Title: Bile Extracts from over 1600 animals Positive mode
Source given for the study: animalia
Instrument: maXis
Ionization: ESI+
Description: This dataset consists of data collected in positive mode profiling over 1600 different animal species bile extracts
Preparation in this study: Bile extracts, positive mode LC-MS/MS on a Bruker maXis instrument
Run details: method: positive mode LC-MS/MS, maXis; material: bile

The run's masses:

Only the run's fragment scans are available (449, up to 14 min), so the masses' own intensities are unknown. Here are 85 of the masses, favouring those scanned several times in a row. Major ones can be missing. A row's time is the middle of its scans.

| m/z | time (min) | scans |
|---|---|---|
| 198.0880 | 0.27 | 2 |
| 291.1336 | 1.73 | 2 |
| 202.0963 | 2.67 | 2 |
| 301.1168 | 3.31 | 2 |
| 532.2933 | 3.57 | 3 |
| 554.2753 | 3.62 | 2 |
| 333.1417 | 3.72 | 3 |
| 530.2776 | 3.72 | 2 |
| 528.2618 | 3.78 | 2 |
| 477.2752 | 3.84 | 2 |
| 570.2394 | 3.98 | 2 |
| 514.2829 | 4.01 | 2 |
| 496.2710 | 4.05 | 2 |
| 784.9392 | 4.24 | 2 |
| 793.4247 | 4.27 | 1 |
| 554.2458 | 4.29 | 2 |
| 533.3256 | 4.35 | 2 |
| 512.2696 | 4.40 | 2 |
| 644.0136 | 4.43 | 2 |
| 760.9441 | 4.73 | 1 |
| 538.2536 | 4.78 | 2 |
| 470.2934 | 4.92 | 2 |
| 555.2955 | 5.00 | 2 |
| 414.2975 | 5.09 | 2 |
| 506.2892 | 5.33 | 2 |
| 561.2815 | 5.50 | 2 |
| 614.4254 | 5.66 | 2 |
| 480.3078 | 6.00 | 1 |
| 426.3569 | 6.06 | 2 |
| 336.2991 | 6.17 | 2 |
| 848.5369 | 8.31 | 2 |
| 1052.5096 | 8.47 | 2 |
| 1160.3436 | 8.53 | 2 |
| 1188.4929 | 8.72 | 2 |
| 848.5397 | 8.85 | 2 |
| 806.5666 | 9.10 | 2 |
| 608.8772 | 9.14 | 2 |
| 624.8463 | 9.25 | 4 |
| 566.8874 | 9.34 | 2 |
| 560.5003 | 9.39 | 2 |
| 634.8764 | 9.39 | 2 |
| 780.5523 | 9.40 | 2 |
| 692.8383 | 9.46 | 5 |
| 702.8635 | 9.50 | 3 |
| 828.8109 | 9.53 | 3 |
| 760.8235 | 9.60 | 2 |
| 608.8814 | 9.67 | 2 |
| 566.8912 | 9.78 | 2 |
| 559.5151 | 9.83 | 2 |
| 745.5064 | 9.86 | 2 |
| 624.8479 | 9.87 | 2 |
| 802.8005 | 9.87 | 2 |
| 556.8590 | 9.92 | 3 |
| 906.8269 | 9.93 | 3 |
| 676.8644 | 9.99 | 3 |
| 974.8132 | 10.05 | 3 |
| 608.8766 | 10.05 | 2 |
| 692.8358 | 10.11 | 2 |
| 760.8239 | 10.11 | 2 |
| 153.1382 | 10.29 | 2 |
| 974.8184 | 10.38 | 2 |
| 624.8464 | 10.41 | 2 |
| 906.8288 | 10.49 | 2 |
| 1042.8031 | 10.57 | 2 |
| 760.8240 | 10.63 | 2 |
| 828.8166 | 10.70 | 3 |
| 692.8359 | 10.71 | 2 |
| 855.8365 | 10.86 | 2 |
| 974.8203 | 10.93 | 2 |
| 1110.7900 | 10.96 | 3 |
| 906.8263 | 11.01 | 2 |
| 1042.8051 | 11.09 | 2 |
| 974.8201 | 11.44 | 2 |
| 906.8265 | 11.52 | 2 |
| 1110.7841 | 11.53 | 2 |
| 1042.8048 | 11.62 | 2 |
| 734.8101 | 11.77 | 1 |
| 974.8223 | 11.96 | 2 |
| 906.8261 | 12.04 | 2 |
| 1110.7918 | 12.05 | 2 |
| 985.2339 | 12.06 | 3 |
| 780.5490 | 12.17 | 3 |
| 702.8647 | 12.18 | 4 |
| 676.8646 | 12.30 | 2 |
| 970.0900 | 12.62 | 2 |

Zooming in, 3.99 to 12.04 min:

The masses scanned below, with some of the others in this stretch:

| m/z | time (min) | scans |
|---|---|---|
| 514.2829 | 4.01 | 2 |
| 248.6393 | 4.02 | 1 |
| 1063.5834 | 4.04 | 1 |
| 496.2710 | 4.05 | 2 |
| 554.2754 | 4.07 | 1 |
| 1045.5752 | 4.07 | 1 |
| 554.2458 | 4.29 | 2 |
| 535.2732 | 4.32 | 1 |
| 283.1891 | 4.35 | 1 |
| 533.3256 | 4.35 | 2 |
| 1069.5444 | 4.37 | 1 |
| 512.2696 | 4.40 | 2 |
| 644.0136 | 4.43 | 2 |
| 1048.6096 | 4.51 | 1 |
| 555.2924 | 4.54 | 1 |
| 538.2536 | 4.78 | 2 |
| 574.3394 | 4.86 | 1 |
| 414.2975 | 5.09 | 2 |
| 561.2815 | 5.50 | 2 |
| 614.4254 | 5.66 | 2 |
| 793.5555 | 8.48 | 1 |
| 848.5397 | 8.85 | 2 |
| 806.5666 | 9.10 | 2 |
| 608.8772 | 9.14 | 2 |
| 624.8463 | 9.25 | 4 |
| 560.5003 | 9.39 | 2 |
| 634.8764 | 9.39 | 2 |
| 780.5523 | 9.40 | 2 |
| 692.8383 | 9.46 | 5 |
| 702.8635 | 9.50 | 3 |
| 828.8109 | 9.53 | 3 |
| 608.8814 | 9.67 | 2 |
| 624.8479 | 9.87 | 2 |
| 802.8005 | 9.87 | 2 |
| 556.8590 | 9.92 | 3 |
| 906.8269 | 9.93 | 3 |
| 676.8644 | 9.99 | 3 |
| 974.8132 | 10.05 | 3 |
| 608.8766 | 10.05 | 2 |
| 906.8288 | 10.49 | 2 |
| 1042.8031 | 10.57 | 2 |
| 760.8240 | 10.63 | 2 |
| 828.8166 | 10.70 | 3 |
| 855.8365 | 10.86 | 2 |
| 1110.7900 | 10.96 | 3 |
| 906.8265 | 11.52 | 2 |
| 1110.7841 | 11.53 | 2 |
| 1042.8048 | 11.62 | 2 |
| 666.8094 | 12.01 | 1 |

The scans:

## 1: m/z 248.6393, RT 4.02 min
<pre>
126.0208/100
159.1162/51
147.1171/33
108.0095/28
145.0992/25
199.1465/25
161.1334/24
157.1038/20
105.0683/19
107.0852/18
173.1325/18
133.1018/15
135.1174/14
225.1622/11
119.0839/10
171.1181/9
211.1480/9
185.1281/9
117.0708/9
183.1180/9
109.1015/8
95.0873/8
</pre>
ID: No annotation.

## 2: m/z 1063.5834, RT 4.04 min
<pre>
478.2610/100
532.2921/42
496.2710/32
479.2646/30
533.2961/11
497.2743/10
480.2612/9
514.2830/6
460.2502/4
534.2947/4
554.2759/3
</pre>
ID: Ion C52H91N2O16S2+, likely [2M+H]+ of C26H45NO8S; structure open. Estimated probability 0.89. Class: Steroids and steroid derivatives. This ion alone may not settle the call.

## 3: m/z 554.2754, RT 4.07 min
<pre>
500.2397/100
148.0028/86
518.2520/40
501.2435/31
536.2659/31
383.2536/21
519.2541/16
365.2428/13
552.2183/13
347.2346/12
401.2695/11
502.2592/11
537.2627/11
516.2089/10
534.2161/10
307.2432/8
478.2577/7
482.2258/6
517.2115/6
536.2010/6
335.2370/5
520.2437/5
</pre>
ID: Appears at about the same time as scan 2, and together they fit one molecule, C26H45NO8S, as [2M+H]+ there and [M+Na]+ here. [M+Na]+ of C26H45NO8S; a weak lead is CC(CC(O)C(=O)NCCS(=O)(=O)O)C1CCC2C3C(O)CC4CC(O)CCC4(C)C3CC(O)C12C or something close to it. Estimated probability 0.50. Class: Steroids and steroid derivatives.
Fragment ions:
  383.2536 C23H36NaO3+
  536.2659 C26H43NNaO7S+ (loss of H2O)
Structure candidates for C26H45NO8S [M+Na]+, most likely first:
  39% CC(CC(O)C(=O)NCCS(=O)(=O)O)C1CCC2C3C(O)CC4CC(O)CCC4(C)C3CC(O)C12C
  5% CC(CC(O)C(=O)NCCS(=O)(=O)O)C1CC(O)C2C3C(O)CC4CC(O)CCC4(C)C3CCC12C
  56% not listed

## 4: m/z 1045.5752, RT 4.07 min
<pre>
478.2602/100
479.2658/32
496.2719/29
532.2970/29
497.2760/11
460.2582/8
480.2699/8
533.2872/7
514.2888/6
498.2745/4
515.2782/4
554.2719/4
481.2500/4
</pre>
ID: Tentative composition C52H89N2O15S2+. This ion alone may not settle the call. Estimated probability 0.57.

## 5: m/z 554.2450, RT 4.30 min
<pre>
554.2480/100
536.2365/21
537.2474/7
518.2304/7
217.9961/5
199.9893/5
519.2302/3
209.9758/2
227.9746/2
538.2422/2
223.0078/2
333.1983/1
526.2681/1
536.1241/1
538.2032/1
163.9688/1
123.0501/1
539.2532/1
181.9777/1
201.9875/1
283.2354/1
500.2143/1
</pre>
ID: Tentative composition C29H36N3O8+. A better scan would help confirm this. Estimated probability 0.75.
Fragment ions:
  518.2304 C29H32N3O6+ (loss of 2 H2O)
  536.2365 C29H34N3O7+ (loss of H2O)
  554.2480 C29H36N3O8+ (precursor)

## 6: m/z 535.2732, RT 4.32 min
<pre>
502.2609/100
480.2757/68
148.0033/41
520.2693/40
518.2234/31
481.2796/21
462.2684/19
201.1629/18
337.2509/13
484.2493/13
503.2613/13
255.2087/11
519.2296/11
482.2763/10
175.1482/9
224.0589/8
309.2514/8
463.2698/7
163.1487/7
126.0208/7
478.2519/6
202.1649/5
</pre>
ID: Tentative composition C27H44NaO7S+. This ion alone may not settle the call. Much of the strong signal is not assigned to this ion.

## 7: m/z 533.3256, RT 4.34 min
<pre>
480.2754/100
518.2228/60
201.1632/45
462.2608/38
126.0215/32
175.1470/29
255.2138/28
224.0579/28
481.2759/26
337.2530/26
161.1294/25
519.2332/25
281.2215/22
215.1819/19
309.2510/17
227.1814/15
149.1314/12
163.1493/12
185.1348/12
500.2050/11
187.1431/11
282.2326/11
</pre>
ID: Tentatively CC(CC(O)C(=O)NCCS(=O)(=O)O)C1CCC2C3C(O)CC4CC(O)CCC4(C)C3CCC12C (C26H45NO7S, [M+NH4]+). Estimated probability 0.57. Class: Steroids and steroid derivatives.
Fragment ions:
  126.0215 C2H8NO3S+
  149.1314 C11H17+
  161.1294 C7H17N2O2+
  163.1493 C12H19+
  175.1470 C13H19+
  185.1348 C11H21S+
  187.1431 C9H19N2O2+
  201.1632 C15H21+
  215.1819 C13H27S+
  224.0579 C7H14NO5S+
  227.1814 C14H27S+
  255.2138 C16H31S+
  281.2215 C16H29N2O2+
  309.2510 C18H33N2O2+
  480.2754 C26H42NO5S+ (loss of 2 H2O + NH3)
Structure candidates for C26H45NO7S [M+NH4]+, most likely first:
  57% CC(CC(O)C(=O)NCCS(=O)(=O)O)C1CCC2C3C(O)CC4CC(O)CCC4(C)C3CCC12C
  3% CC(O)(CCC(=O)NCCS(=O)(=O)O)C1CCC2C3C(O)CC4CC(O)CCC4(C)C3CCC21C (in silico)
  40% not listed

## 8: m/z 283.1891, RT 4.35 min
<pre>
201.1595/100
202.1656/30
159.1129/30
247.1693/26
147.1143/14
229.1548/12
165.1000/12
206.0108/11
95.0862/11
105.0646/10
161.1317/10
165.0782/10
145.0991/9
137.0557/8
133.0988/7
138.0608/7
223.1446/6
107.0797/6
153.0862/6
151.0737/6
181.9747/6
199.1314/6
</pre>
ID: Tentative composition C16H27O4+. Much of the strong signal is not assigned to this ion.

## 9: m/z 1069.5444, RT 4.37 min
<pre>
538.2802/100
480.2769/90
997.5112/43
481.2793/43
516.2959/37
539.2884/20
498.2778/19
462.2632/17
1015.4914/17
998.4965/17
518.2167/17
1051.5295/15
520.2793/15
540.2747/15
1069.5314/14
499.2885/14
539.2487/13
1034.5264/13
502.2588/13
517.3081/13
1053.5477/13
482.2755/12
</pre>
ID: Comes out with scan 7, and the two masses fit one molecule, C26H45NO7S, as [M+NH4]+ there and [2M+K]+ here. So this ion is probably C52H90KN2O14S2+.
Fragment ions:
  1015.4914 C48H84KN2O14S2+ (loss of C4H6)
  1051.5295 C52H88KN2O13S2+ (loss of H2O)

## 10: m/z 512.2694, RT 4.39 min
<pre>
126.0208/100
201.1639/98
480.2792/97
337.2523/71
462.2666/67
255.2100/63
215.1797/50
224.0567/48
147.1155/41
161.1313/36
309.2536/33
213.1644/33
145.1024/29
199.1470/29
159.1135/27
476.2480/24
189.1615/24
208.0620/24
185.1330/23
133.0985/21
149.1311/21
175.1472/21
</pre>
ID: [M+H-H2O]+ of C26H43NO8S; a weak lead is glycodeoxycholic acid 3-sulfate, CC(CCC(=O)NCC(=O)O)C1CCC2C3CCC4CC(OS(=O)(=O)O)CCC4(C)C3CC(O)C12C or something close to it. Estimated probability 0.65. Class: Steroids and steroid derivatives. A better scan would help confirm this.
Fragment ions:
  126.0208 C2H8NO3S+
  145.1024 C11H13+
  147.1155 C11H15+
  149.1311 C11H17+
  161.1313 C12H17+
  175.1472 C13H19+
  185.1330 C14H17+
  199.1470 C15H19+
  201.1639 C15H21+
  213.1644 C16H21+
  215.1797 C16H23+
  255.2100 C19H27+
  476.2480 C26H38NO5S+ (loss of 2 H2O)
Structure candidates for C26H43NO8S [M+H-H2O]+, most likely first:
  22% glycodeoxycholic acid 3-sulfate, CC(CCC(=O)NCC(=O)O)C1CCC2C3CCC4CC(OS(=O)(=O)O)CCC4(C)C3CC(O)C12C
  8% CC(CCC(=O)NCC(=O)O)C1CCC2C3C(O)CC4CC(OS(=O)(=O)O)CCC4(C)C3CCC12C
  70% not listed

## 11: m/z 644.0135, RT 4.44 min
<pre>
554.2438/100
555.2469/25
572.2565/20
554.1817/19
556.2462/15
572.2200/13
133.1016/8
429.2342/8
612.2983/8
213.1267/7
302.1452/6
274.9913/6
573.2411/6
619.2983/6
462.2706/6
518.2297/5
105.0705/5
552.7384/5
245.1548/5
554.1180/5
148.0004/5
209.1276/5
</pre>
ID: Small ions: 133.1016 C10H13+, 105.0705 C8H9+.

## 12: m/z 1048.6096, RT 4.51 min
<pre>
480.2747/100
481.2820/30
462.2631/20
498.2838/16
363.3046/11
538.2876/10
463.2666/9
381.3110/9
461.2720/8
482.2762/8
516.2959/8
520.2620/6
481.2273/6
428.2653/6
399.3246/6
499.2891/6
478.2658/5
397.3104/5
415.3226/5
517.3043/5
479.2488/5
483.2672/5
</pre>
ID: Tentative composition C52H94N3O14S2+. This ion alone may not settle the call. Estimated probability 0.89.

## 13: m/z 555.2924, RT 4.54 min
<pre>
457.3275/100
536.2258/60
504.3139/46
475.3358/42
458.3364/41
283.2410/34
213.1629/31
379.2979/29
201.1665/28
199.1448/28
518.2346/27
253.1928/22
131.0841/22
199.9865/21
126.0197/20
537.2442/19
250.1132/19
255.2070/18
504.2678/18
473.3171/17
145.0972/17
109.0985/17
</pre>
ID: Ion C27H48NaO8S+, likely [M+Na]+ of C27H48O8S; structure open. Estimated probability 0.76. Class: Steroids and steroid derivatives. A better scan would help confirm this.
Fragment ions:
  201.1665 C12H25S+
  457.3275 C27H46NaO4+ (loss of H2O4S)
  475.3358 C27H48NaO5+ (loss of SO3)
Structure candidates for C27H48O8S [M+Na]+, most likely first:
  6% CC(CCCC(C)(O)COS(=O)(=O)O)C1CCC2C3C(O)CC4CC(O)CCC4(C)C3CC(O)C12C
  4% 5b-Cyprinol sulfate, CC(CCCC(CO)COS(=O)(=O)O)C1CCC2C3C(O)CC4CC(O)CCC4(C)C3CC(O)C12C
  90% not listed

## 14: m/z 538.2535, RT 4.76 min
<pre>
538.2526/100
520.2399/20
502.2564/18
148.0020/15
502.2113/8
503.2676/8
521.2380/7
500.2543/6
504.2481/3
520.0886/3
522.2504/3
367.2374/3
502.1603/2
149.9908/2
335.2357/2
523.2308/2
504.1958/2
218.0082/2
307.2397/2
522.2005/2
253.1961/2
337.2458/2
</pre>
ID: Tentative formulas, best first: C29H36N3O7+, score 0.32; C32H37NNaO5+, score 0.13. Neutral losses: H2O to 520.2399.

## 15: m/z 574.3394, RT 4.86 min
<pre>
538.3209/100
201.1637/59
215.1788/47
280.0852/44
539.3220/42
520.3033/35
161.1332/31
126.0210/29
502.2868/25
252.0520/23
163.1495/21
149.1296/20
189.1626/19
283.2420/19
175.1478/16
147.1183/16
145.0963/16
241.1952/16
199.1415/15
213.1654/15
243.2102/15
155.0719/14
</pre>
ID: Likely CC(CCC(O)C(C)C(=O)NCCS(=O)(=O)O)C1CCC2C3C(O)CC4CC(O)CCC4(C)C3CC(O)C12C or a close isomer (C29H51NO8S, [M+H]+). Estimated probability 0.78. Class: Steroids and steroid derivatives. A better scan would help confirm this.
Fragment ions:
  126.0210 C2H8NO3S+
  161.1332 C12H17+
  163.1495 C12H19+
  175.1478 C13H19+
  189.1626 C14H21+
  201.1637 C15H21+
  215.1788 C16H23+
  241.1952 C18H25+
  243.2102 C18H27+
  280.0852 C10H18NO6S+
  283.2420 C21H31+
  502.2868 C25H44NO7S+ (loss of C4H8O)
  538.3209 C29H48NO6S+ (loss of 2 H2O)
Structure candidates for C29H51NO8S [M+H]+, most likely first:
  18% CC(CCC(O)C(C)C(=O)NCCS(=O)(=O)O)C1CCC2C3C(O)CC4CC(O)CCC4(C)C3CC(O)C12C
  82% not listed

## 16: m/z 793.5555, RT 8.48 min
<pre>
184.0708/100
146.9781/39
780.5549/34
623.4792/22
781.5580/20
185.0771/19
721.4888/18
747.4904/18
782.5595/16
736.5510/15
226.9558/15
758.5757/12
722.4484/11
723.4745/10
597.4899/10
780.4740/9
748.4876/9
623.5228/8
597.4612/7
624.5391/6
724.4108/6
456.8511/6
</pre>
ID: Tentative composition C45H79NO8P+. What was isolated is the M+1 isotope of that ion.

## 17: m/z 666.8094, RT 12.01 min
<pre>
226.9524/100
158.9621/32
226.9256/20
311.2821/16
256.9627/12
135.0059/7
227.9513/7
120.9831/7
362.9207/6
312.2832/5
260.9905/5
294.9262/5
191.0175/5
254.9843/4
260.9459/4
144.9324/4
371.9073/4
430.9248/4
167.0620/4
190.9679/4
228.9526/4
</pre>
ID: Likely inorganic or metal-containing ion. A better scan would help confirm this. Estimated probability 0.78.

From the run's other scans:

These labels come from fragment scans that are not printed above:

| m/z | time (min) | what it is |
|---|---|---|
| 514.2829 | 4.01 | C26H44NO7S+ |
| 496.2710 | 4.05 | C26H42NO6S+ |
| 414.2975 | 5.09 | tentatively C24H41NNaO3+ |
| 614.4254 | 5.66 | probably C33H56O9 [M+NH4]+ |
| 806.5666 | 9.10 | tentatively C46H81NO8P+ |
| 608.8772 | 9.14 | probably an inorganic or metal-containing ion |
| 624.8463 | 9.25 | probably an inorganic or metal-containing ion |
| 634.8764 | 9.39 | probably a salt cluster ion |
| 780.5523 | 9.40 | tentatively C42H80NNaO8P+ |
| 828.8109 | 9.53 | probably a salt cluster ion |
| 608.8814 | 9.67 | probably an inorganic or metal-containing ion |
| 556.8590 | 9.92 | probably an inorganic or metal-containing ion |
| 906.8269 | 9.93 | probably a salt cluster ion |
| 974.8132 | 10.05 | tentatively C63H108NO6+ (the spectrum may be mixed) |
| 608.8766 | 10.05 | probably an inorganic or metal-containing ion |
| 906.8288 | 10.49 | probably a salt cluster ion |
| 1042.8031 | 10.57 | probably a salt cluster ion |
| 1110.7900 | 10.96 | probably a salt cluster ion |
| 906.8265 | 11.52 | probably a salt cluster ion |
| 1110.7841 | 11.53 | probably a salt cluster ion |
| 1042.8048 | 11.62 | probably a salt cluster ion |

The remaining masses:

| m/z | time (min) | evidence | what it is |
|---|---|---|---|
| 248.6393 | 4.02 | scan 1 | no label |
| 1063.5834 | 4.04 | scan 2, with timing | probably [2M+H]+ of the molecule that gives 554.2754 (C26H45NO8S) |
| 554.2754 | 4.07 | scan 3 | tentatively CC(CC(O)C(=O)NCCS(=O)(=O)O)C1CCC2C3C(O)CC4CC(O)CCC4(C)C3CC(O)C12C or an isomer, C26H45NO8S [M+Na]+ |
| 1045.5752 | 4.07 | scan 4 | tentatively C52H89N2O15S2+ |
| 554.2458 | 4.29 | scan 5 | tentatively C29H36N3O8+ |
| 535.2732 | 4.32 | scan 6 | tentatively C27H44NaO7S+ (the spectrum may be mixed) |
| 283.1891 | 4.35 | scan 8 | tentatively C16H27O4+ (the spectrum may be mixed) |
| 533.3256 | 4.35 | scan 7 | tentatively CC(CC(O)C(=O)NCCS(=O)(=O)O)C1CCC2C3C(O)CC4CC(O)CCC4(C)C3CCC12C, C26H45NO7S [M+NH4]+ |
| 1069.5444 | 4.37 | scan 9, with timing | probably [2M+K]+ of the molecule that gives 533.3256 (C26H45NO7S) |
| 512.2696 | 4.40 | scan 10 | tentatively glycodeoxycholic acid 3-sulfate or an isomer, C26H43NO8S [M+H-H2O]+ |
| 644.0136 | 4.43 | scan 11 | no label |
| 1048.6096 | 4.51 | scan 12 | tentatively C52H94N3O14S2+ |
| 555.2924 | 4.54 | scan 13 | probably C27H48O8S [M+Na]+ |
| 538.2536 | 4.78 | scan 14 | no label |
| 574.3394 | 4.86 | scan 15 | likely CC(CCC(O)C(C)C(=O)NCCS(=O)(=O)O)C1CCC2C3C(O)CC4CC(O)CCC4(C)C3CC(O)C12C or an isomer, C29H51NO8S [M+H]+ |
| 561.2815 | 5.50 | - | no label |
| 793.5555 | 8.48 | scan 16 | perhaps an isotope peak of C45H79NO8P+ |
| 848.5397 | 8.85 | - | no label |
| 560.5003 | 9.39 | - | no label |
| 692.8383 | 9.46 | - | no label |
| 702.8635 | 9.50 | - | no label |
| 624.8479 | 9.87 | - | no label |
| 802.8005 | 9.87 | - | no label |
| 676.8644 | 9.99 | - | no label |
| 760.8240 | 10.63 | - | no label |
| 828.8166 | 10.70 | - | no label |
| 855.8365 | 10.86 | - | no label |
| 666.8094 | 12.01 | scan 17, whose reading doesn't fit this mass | no label |

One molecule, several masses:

- At 4.07 min, 2 masses probably come from one molecule, tentatively CC(CC(O)C(=O)NCCS(=O)(=O)O)C1CCC2C3C(O)CC4CC(O)CCC4(C)C3CC(O)C12C or an isomer (C26H45NO8S): 554.2754 [M+Na]+ and 1063.5834 [2M+H]+.
- At 4.35 min, 2 masses probably come from one molecule, tentatively CC(CC(O)C(=O)NCCS(=O)(=O)O)C1CCC2C3C(O)CC4CC(O)CCC4(C)C3CCC12C (C26H45NO7S): 533.3256 [M+NH4]+ and 1069.5444 [2M+K]+.